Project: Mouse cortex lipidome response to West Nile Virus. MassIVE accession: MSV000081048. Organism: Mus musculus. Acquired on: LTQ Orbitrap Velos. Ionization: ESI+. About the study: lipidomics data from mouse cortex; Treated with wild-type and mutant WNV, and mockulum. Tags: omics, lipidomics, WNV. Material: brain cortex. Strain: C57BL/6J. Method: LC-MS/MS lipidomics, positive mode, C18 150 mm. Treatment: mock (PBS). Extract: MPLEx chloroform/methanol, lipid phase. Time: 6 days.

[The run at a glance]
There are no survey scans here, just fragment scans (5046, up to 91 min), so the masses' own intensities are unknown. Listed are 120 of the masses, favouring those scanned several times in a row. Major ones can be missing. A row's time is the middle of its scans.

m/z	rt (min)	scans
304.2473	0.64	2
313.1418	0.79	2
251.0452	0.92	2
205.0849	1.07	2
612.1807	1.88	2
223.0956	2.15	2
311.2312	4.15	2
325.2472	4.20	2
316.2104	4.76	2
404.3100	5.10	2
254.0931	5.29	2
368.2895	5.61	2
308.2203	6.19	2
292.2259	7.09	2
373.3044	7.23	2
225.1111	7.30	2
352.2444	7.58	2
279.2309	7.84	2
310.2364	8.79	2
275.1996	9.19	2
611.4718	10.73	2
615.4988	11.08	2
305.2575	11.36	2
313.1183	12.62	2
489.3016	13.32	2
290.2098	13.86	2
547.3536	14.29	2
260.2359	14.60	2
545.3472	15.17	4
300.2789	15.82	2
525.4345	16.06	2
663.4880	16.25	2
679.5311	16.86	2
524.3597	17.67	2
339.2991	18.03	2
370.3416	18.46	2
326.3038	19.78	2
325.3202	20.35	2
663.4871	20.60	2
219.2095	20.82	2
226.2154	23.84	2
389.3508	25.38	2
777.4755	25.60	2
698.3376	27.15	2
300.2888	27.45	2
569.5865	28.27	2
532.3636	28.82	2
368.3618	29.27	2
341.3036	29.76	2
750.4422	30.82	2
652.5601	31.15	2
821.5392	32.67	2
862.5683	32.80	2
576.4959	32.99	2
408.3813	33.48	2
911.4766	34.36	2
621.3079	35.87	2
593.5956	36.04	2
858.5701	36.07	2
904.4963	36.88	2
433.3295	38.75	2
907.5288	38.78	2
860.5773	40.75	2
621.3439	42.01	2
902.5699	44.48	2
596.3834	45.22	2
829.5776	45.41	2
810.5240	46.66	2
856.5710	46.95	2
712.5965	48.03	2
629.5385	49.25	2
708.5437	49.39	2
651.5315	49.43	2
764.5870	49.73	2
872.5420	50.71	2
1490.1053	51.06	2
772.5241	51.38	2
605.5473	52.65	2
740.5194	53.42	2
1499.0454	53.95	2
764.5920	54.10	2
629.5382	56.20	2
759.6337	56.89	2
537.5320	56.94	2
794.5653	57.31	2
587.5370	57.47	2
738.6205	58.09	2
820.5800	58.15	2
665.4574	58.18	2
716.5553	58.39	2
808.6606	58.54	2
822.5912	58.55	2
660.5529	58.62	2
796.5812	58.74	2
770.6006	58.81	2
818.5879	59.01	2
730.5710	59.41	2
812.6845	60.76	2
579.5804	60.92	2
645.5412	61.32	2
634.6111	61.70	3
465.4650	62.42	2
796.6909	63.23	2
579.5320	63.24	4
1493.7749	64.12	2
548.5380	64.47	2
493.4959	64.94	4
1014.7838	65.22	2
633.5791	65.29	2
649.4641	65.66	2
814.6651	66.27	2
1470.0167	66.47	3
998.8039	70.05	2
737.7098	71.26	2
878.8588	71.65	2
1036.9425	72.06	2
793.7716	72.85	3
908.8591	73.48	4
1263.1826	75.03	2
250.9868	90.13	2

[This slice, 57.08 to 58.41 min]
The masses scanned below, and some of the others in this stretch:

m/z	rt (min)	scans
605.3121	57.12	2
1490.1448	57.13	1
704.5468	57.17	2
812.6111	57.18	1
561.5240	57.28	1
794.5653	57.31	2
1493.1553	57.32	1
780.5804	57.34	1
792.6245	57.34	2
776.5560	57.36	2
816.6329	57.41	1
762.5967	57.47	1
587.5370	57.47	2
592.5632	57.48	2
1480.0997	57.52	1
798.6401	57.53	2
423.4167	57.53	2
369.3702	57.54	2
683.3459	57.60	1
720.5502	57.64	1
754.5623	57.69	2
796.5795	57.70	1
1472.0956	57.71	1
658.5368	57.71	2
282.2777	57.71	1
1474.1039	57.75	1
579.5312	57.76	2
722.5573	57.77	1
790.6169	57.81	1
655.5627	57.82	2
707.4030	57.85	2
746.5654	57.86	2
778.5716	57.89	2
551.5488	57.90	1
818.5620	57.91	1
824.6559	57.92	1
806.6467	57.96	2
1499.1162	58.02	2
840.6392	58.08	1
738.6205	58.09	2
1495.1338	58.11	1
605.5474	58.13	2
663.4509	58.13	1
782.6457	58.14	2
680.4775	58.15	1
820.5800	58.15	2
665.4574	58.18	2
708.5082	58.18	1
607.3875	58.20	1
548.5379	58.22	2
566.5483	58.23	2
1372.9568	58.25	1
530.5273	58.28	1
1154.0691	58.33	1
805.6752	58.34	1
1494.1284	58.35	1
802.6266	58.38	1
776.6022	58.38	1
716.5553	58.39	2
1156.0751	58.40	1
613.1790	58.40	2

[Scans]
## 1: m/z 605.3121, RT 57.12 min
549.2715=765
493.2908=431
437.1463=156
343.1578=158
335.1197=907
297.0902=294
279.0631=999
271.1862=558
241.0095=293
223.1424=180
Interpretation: Composition C33H51O6P2+; not identified further. A better scan would help confirm this.

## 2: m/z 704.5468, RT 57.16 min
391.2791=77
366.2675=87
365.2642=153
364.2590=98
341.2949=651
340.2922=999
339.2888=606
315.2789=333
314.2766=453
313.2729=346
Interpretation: No confident match or formula.

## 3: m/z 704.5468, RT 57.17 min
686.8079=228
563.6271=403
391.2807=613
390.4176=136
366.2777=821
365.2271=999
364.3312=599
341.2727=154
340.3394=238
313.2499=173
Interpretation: Composition C39H77NO7P+; not identified further. What was isolated is the M+2 isotope of that ion.

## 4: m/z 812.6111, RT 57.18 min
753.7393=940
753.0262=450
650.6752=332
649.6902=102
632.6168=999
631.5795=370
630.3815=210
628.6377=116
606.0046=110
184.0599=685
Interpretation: Ion formula probably C46H87NO8P+. A better scan would help confirm this.

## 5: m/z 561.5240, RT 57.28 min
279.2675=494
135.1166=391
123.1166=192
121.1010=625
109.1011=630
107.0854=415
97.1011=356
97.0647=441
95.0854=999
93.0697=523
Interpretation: Likely formula C37H68O3 ([M+H]+, ion C37H69O3+). (p = 0.80).
Assigned peaks: 279.2675 = C19H35O+ | 135.1166 = C10H15+ | 123.1166 = C9H15+ | 121.1010 = C9H13+ | 109.1011 = C8H13+ | 107.0854 = C8H11+ | 97.1011 = C7H13+ | 97.0647 = C6H9O+ | 95.0854 = C7H11+ | 93.0697 = C7H9+

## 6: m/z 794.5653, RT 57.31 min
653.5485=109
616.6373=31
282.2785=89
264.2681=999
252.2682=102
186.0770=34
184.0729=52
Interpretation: Ion formula probably C45H81NO8P+. (p = 0.74).
Assigned peaks: 653.5485 = C43H73O4+ | 282.2785 = C18H36NO+ | 264.2681 = C18H34N+ | 252.2682 = C17H34N+ | 184.0729 = C5H15NO4P+

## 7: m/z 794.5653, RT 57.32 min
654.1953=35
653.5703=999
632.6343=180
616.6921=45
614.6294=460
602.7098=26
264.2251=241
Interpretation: Ion formula probably C45H81NO8P+. A better scan would help confirm this.

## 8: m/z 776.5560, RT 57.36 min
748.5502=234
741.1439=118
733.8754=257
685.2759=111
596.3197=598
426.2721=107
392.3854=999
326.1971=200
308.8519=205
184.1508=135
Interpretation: Composition C45H79NO7P+; not identified further. A better scan would help confirm this.

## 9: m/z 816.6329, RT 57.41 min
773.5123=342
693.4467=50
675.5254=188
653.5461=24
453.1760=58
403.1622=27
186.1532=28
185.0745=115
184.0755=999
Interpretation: A weak lead: PC 38:2, C46H88NO8P, [M+H]+. What was isolated is the M+2 isotope of that ion. (p = 0.52)

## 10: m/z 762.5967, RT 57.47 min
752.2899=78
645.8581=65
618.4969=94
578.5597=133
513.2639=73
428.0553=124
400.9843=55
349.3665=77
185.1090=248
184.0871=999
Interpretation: Likely formula C42H85NO8P ([M]+, ion C42H85NO8P+). (p = 0.71).
Assigned peaks: 184.0871 = C13H12O+•

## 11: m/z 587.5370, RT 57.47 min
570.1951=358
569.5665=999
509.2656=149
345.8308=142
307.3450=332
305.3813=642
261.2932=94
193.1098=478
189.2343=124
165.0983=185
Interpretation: Ion formula probably C39H71O3+. A better scan would help confirm this. Much of the strong signal is not assigned to this ion.

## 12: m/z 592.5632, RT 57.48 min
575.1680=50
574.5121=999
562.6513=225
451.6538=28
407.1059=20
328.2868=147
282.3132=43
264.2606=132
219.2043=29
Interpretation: Composition C38H74NO3+; not identified further. A better scan would help confirm this. Much of the strong signal is not assigned to this ion.

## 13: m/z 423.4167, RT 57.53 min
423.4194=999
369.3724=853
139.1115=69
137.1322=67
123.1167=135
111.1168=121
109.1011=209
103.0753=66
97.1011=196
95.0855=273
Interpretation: Tentative formulas, best first: C28H55O2+ 0.70. Under C28H55O2+: fragment formulas: 369.3724 C24H49O2+, 139.1115 C9H15O+, 137.1322 C10H17+, 123.1167 C9H15+, 111.1168 C8H15+, 109.1011 C8H13+, 103.0753 C5H11O2+, 97.1011 C7H13+, 95.0855 C7H11+.

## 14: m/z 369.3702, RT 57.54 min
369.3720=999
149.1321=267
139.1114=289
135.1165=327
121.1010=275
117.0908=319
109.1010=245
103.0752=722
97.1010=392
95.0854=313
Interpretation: Ion formula probably C24H49O2+. (p = 0.89).
Assigned peaks: 369.3720 = C24H49O2+ precursor | 149.1321 = C11H17+ | 139.1114 = C9H15O+ | 135.1165 = C10H15+ | 121.1010 = C9H13+ | 117.0908 = C6H13O2+ | 109.1010 = C8H13+ | 103.0752 = C5H11O2+ | 97.1010 = C7H13+ | 95.0854 = C7H11+

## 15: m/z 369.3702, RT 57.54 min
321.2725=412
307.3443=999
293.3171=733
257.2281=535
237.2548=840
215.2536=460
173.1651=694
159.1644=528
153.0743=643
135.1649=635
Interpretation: Ion formula probably C24H49O2+. A better scan would help confirm this. Much of the strong signal is not assigned to this ion.

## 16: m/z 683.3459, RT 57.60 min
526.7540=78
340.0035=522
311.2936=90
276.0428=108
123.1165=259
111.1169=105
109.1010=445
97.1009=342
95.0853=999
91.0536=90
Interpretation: Low-mass fragments fit 123.1165 C9H15+, 111.1169 C8H15+, 109.1010 C8H13+, 97.1009 C7H13+, 95.0853 C7H11+, 91.0536 C7H7+.

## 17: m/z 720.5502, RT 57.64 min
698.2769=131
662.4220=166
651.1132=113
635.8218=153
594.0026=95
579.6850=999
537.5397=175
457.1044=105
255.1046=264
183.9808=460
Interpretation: Ion formula probably C39H79NO8P+.

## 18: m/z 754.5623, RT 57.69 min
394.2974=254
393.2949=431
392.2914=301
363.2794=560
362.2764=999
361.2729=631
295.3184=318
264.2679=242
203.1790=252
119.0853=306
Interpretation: Low-mass fragments fit 119.0853 C9H11+.

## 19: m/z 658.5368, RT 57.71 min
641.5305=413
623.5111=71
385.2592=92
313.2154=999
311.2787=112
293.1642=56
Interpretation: Ion formula probably C41H72NO5+. A better scan would help confirm this. (p = 0.78).
Assigned peaks: 313.2154 = C21H29O2+

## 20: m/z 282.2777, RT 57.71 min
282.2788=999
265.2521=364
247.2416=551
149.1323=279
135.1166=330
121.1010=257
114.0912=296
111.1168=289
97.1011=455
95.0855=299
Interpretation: A weak lead: FA 18:1 amide, C18H35NO, [M+H]+. (p = 0.53).
Assigned peaks: 282.2788 = C18H36NO+ precursor | 265.2521 = C18H33O+ (NH3 lost) | 247.2416 = C18H31+ (H2O + NH3 lost) | 149.1323 = C11H17+ | 135.1166 = C10H15+ | 121.1010 = C9H13+ | 114.0912 = C6H12NO+ | 111.1168 = C8H15+ | 97.1011 = C7H13+ | 95.0855 = C7H11+

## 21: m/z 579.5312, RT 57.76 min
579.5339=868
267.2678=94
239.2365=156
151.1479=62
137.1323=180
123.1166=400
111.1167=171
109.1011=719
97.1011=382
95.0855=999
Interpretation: Ion formula probably C37H71O4+.
Assigned peaks: 579.5339 = C37H71O4+ precursor | 267.2678 = C18H35O+ | 239.2365 = C16H31O+ | 151.1479 = C11H19+ | 137.1323 = C10H17+ | 123.1166 = C9H15+ | 111.1167 = C8H15+ | 109.1011 = C8H13+ | 97.1011 = C7H13+ | 95.0855 = C7H11+

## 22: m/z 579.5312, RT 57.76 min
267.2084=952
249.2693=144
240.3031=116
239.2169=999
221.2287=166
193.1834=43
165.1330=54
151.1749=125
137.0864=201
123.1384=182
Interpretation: Composition C37H71O4+; not identified further. A better scan would help confirm this.

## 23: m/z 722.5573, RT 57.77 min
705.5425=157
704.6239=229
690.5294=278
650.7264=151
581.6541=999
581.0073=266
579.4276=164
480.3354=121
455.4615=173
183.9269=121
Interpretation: Ion formula probably C39H79NO8P+. What was isolated is the M+2 isotope of that ion.

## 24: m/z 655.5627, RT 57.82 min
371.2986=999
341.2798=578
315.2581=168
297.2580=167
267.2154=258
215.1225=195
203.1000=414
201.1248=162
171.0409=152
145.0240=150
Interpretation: Composition C43H75O4+; not identified further. A better scan would help confirm this. Much of the strong signal is not assigned to this ion.

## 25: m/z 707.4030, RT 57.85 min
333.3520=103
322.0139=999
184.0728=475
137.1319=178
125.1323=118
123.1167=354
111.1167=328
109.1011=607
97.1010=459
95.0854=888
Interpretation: Low-mass fragments fit 137.1319 C10H17+, 125.1323 C9H17+, 123.1167 C9H15+, 111.1167 C8H15+, 109.1011 C8H13+, 97.1010 C7H13+, 95.0854 C7H11+.

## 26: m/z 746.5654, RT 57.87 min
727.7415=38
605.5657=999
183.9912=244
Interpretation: Probably PC 33:1, C41H80NO8P, as [M+H]+. (p = 0.73).
Assigned peaks: 183.9912 = C7H5O4P+•

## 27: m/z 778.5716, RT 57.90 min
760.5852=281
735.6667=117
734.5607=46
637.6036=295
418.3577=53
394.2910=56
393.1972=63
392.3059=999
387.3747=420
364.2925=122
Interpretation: Composition C45H81NO7P+; not identified further. A better scan would help confirm this. (p = 0.98)

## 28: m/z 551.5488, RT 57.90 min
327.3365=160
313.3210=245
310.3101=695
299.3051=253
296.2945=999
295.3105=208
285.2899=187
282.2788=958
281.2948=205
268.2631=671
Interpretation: [M+H]+ of C35H70N2O2; a weak lead is N-[2-(hexadecanoylamino)ethyl]heptadecanamide, CCCCCCCCCCCCCCCCC(=O)NCCNC(=O)CCCCCCCCCCCCCCC or something close to it. (p = 0.57).
Assigned peaks: 327.3365 = C20H43N2O+ | 313.3210 = C19H41N2O+ | 310.3101 = C20H40NO+ | 299.3051 = C18H39N2O+ | 296.2945 = C19H38NO+ | 295.3105 = C19H39N2+ | 285.2899 = C17H37N2O+ | 282.2788 = C18H36NO+ | 281.2948 = C18H37N2+ | 268.2631 = C17H34NO+

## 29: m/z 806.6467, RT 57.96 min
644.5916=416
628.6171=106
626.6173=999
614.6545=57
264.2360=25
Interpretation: Composition C48H88NO8+; not identified further. A better scan would help confirm this. (p = 0.92).
Assigned peaks: 628.6171 = C43H80O2+•

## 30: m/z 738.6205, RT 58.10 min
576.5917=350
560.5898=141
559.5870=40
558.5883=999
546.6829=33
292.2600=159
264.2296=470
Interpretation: Composition C44H84NO7+; not identified further. A better scan would help confirm this. Much of the strong signal is not assigned to this ion.

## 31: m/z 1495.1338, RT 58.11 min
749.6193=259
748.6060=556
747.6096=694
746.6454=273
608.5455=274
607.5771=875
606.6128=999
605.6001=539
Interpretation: Ion formula probably C86H162NO14P2+. This ion alone may not settle the call. Much of the strong signal is not assigned to this ion.

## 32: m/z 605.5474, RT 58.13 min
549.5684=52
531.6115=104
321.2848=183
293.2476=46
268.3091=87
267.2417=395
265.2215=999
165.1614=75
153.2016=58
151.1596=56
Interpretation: Composition C39H73O4+; not identified further. A better scan would help confirm this.

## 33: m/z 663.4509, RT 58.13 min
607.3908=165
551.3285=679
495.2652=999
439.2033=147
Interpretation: [M+H]+ of C42H63O4P, probably Tris(2,4-di-tert-butylphenyl)phosphate, CC(C)(C)c1ccc(OP(=O)(Oc2ccc(C(C)(C)C)cc2C(C)(C)C)Oc2ccc(C(C)(C)C)cc2C(C)(C)C)c(C(C)(C)C)c1. (p = 0.80).
Structure candidates for C42H63O4P [M+H]+, most likely first: 80% Tris(2,4-di-tert-butylphenyl)phosphate, CC(C)(C)c1ccc(OP(=O)(Oc2ccc(C(C)(C)C)cc2C(C)(C)C)Oc2ccc(C(C)(C)C)cc2C(C)(C)C)c(C(C)(C)C)c1 | 4% tris(3,5-ditert-butylphenyl) phosphate, CC(C)(C)c1cc(OP(=O)(Oc2cc(C(C)(C)C)cc(C(C)(C)C)c2)Oc2cc(C(C)(C)C)cc(C(C)(C)C)c2)cc(C(C)(C)C)c1 | 16% none of these
Assigned peaks: 607.3908 = C38H56O4P+ (C4H8 lost) | 551.3285 = C34H48O4P+ | 495.2652 = C30H40O4P+ | 439.2033 = C26H32O4P+

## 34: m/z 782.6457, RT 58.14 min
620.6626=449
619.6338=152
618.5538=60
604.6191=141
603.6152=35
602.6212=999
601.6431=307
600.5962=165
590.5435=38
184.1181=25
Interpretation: Ion formula probably C46H88NO8+. A better scan would help confirm this.

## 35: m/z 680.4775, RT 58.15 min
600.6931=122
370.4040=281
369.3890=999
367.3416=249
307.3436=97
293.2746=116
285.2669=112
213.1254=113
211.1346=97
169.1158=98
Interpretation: Composition C42H67NO4P+; not identified further. This ion alone may not settle the call.

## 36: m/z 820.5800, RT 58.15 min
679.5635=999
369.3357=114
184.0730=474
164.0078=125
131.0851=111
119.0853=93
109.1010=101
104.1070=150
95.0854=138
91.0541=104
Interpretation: Composition C47H83NO8P+; not identified further. (p = 0.98).
Assigned peaks: 369.3357 = C23H45O3+ | 184.0730 = C5H15NO4P+ | 131.0851 = C10H11+ | 119.0853 = C9H11+ | 109.1010 = C8H13+ | 104.1070 = C5H14NO+ | 95.0854 = C7H11+ | 91.0541 = C7H7+

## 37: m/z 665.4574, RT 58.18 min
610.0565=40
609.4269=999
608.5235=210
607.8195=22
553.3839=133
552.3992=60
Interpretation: Composition C42H64O4P+; not identified further. What was isolated is the M+2 isotope of that ion.

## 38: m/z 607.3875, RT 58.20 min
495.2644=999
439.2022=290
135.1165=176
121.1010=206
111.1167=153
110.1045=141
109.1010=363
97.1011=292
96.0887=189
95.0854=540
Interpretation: Likely formula C38H55O4P ([M+H]+, ion C38H56O4P+). (p = 0.79).
Structure candidates for C38H55O4P [M+H]+, most likely first: 15% CC(C)(C)c1ccc(OP(=O)(Oc2ccc(C(C)(C)C)cc2C(C)(C)C)Oc2ccc(C(C)(C)C)cc2C(C)(C)C)cc1 (in silico) | 6% (2-tert-butylphenyl) bis(2,4-ditert-butylphenyl) phosphate, CC(C)(C)c1ccc(OP(=O)(Oc2ccccc2C(C)(C)C)Oc2ccc(C(C)(C)C)cc2C(C)(C)C)c(C(C)(C)C)c1 | 79% none of these
Assigned peaks: 495.2644 = C30H40O4P+ | 439.2022 = C26H32O4P+ | 135.1165 = C10H15+ | 121.1010 = C9H13+ | 111.1167 = C8H15+ | 109.1010 = C8H13+ | 97.1011 = C7H13+ | 95.0854 = C7H11+

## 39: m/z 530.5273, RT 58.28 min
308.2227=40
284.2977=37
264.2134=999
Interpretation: Ion formula probably C36H68NO+. This ion alone may not settle the call. Much of the strong signal is not assigned to this ion.

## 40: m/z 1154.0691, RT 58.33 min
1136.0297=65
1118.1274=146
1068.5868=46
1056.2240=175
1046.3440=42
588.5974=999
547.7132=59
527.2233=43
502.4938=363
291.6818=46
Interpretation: Composition C72H142N2NaO6+; not identified further. This ion alone may not settle the call. Much of the strong signal is not assigned to this ion.

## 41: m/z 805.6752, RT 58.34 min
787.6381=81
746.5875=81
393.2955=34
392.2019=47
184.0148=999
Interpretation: Ion formula probably C45H94N2O7P+. A better scan would help confirm this. (p = 0.73).
Assigned peaks: 184.0148 = C7H7NO3P+

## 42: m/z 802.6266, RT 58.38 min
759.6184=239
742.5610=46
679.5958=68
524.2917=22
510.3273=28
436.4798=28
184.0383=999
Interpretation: Likely formula C45H88NO8P ([M+H]+, ion C45H89NO8P+). A better scan would help confirm this. (p = 0.79).
Assigned peaks: 184.0383 = C11H6NO2+

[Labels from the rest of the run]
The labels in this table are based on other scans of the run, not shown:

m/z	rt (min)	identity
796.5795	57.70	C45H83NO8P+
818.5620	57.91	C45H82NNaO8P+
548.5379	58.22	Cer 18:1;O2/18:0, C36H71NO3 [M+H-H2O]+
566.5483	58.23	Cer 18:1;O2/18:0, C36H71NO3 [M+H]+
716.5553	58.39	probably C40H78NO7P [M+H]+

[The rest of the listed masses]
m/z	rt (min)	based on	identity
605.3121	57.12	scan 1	probably C33H51O6P2+
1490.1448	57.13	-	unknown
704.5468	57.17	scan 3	perhaps an isotope peak of C39H77NO7P+
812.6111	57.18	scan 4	tentatively C46H87NO8P+
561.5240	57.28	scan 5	probably C37H68O3 [M+H]+
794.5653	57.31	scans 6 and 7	tentatively C45H81NO8P+
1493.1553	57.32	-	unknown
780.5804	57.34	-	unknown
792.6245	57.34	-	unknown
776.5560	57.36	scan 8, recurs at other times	probably C45H79NO7P+ (perhaps background, or a peak's tail)
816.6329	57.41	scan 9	perhaps an isotope peak of C46H89NO8P+
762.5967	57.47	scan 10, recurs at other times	probably C42H85NO8P [M]+ (perhaps background, or a peak's tail)
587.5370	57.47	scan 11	tentatively C39H71O3+ (the spectrum may be mixed)
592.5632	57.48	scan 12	probably C38H74NO3+ (the spectrum may be mixed)
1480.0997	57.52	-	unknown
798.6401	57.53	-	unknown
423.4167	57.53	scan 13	unknown
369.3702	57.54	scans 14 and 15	tentatively C24H49O2+
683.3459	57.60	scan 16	unknown
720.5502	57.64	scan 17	tentatively C39H79NO8P+
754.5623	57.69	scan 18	unknown
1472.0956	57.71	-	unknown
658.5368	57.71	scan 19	tentatively C41H72NO5+
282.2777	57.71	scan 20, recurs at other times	tentatively FA 18:1 amide, C18H35NO [M+H]+, usually a lab contaminant (perhaps background, or a peak's tail)
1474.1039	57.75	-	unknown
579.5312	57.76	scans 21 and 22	tentatively C37H71O4+
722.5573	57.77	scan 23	perhaps an isotope peak of C39H79NO8P+
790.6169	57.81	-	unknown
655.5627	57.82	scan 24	probably C43H75O4+ (the spectrum may be mixed)
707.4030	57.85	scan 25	unknown
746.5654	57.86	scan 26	likely PC 33:1, C41H80NO8P [M+H]+
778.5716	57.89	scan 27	probably C45H81NO7P+
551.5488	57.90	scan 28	tentatively N-[2-(hexadecanoylamino)ethyl]heptadecanamide or an isomer, C35H70N2O2 [M+H]+, usually a lab contaminant
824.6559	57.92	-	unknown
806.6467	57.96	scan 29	probably C48H88NO8+
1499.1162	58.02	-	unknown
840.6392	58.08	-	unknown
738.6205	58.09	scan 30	probably C44H84NO7+ (the spectrum may be mixed)
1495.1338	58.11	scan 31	tentatively C86H162NO14P2+ (the spectrum may be mixed)
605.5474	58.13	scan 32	probably C39H73O4+
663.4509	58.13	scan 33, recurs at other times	likely Tris(2,4-di-tert-butylphenyl)phosphate, C42H63O4P [M+H]+, usually a lab contaminant (perhaps background, or a peak's tail)
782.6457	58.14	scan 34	tentatively C46H88NO8+
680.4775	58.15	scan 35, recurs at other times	probably C42H67NO4P+ (perhaps background, or a peak's tail)
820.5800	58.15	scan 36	C47H83NO8P+
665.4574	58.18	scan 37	perhaps an isotope peak of C42H64O4P+
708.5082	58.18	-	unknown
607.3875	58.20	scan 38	probably C38H55O4P [M+H]+
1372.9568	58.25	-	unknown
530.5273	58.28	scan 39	tentatively C36H68NO+ (the spectrum may be mixed)
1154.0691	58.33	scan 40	probably C72H142N2NaO6+ (the spectrum may be mixed)
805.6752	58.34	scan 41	tentatively C45H94N2O7P+
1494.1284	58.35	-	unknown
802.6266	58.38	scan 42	probably C45H88NO8P [M+H]+
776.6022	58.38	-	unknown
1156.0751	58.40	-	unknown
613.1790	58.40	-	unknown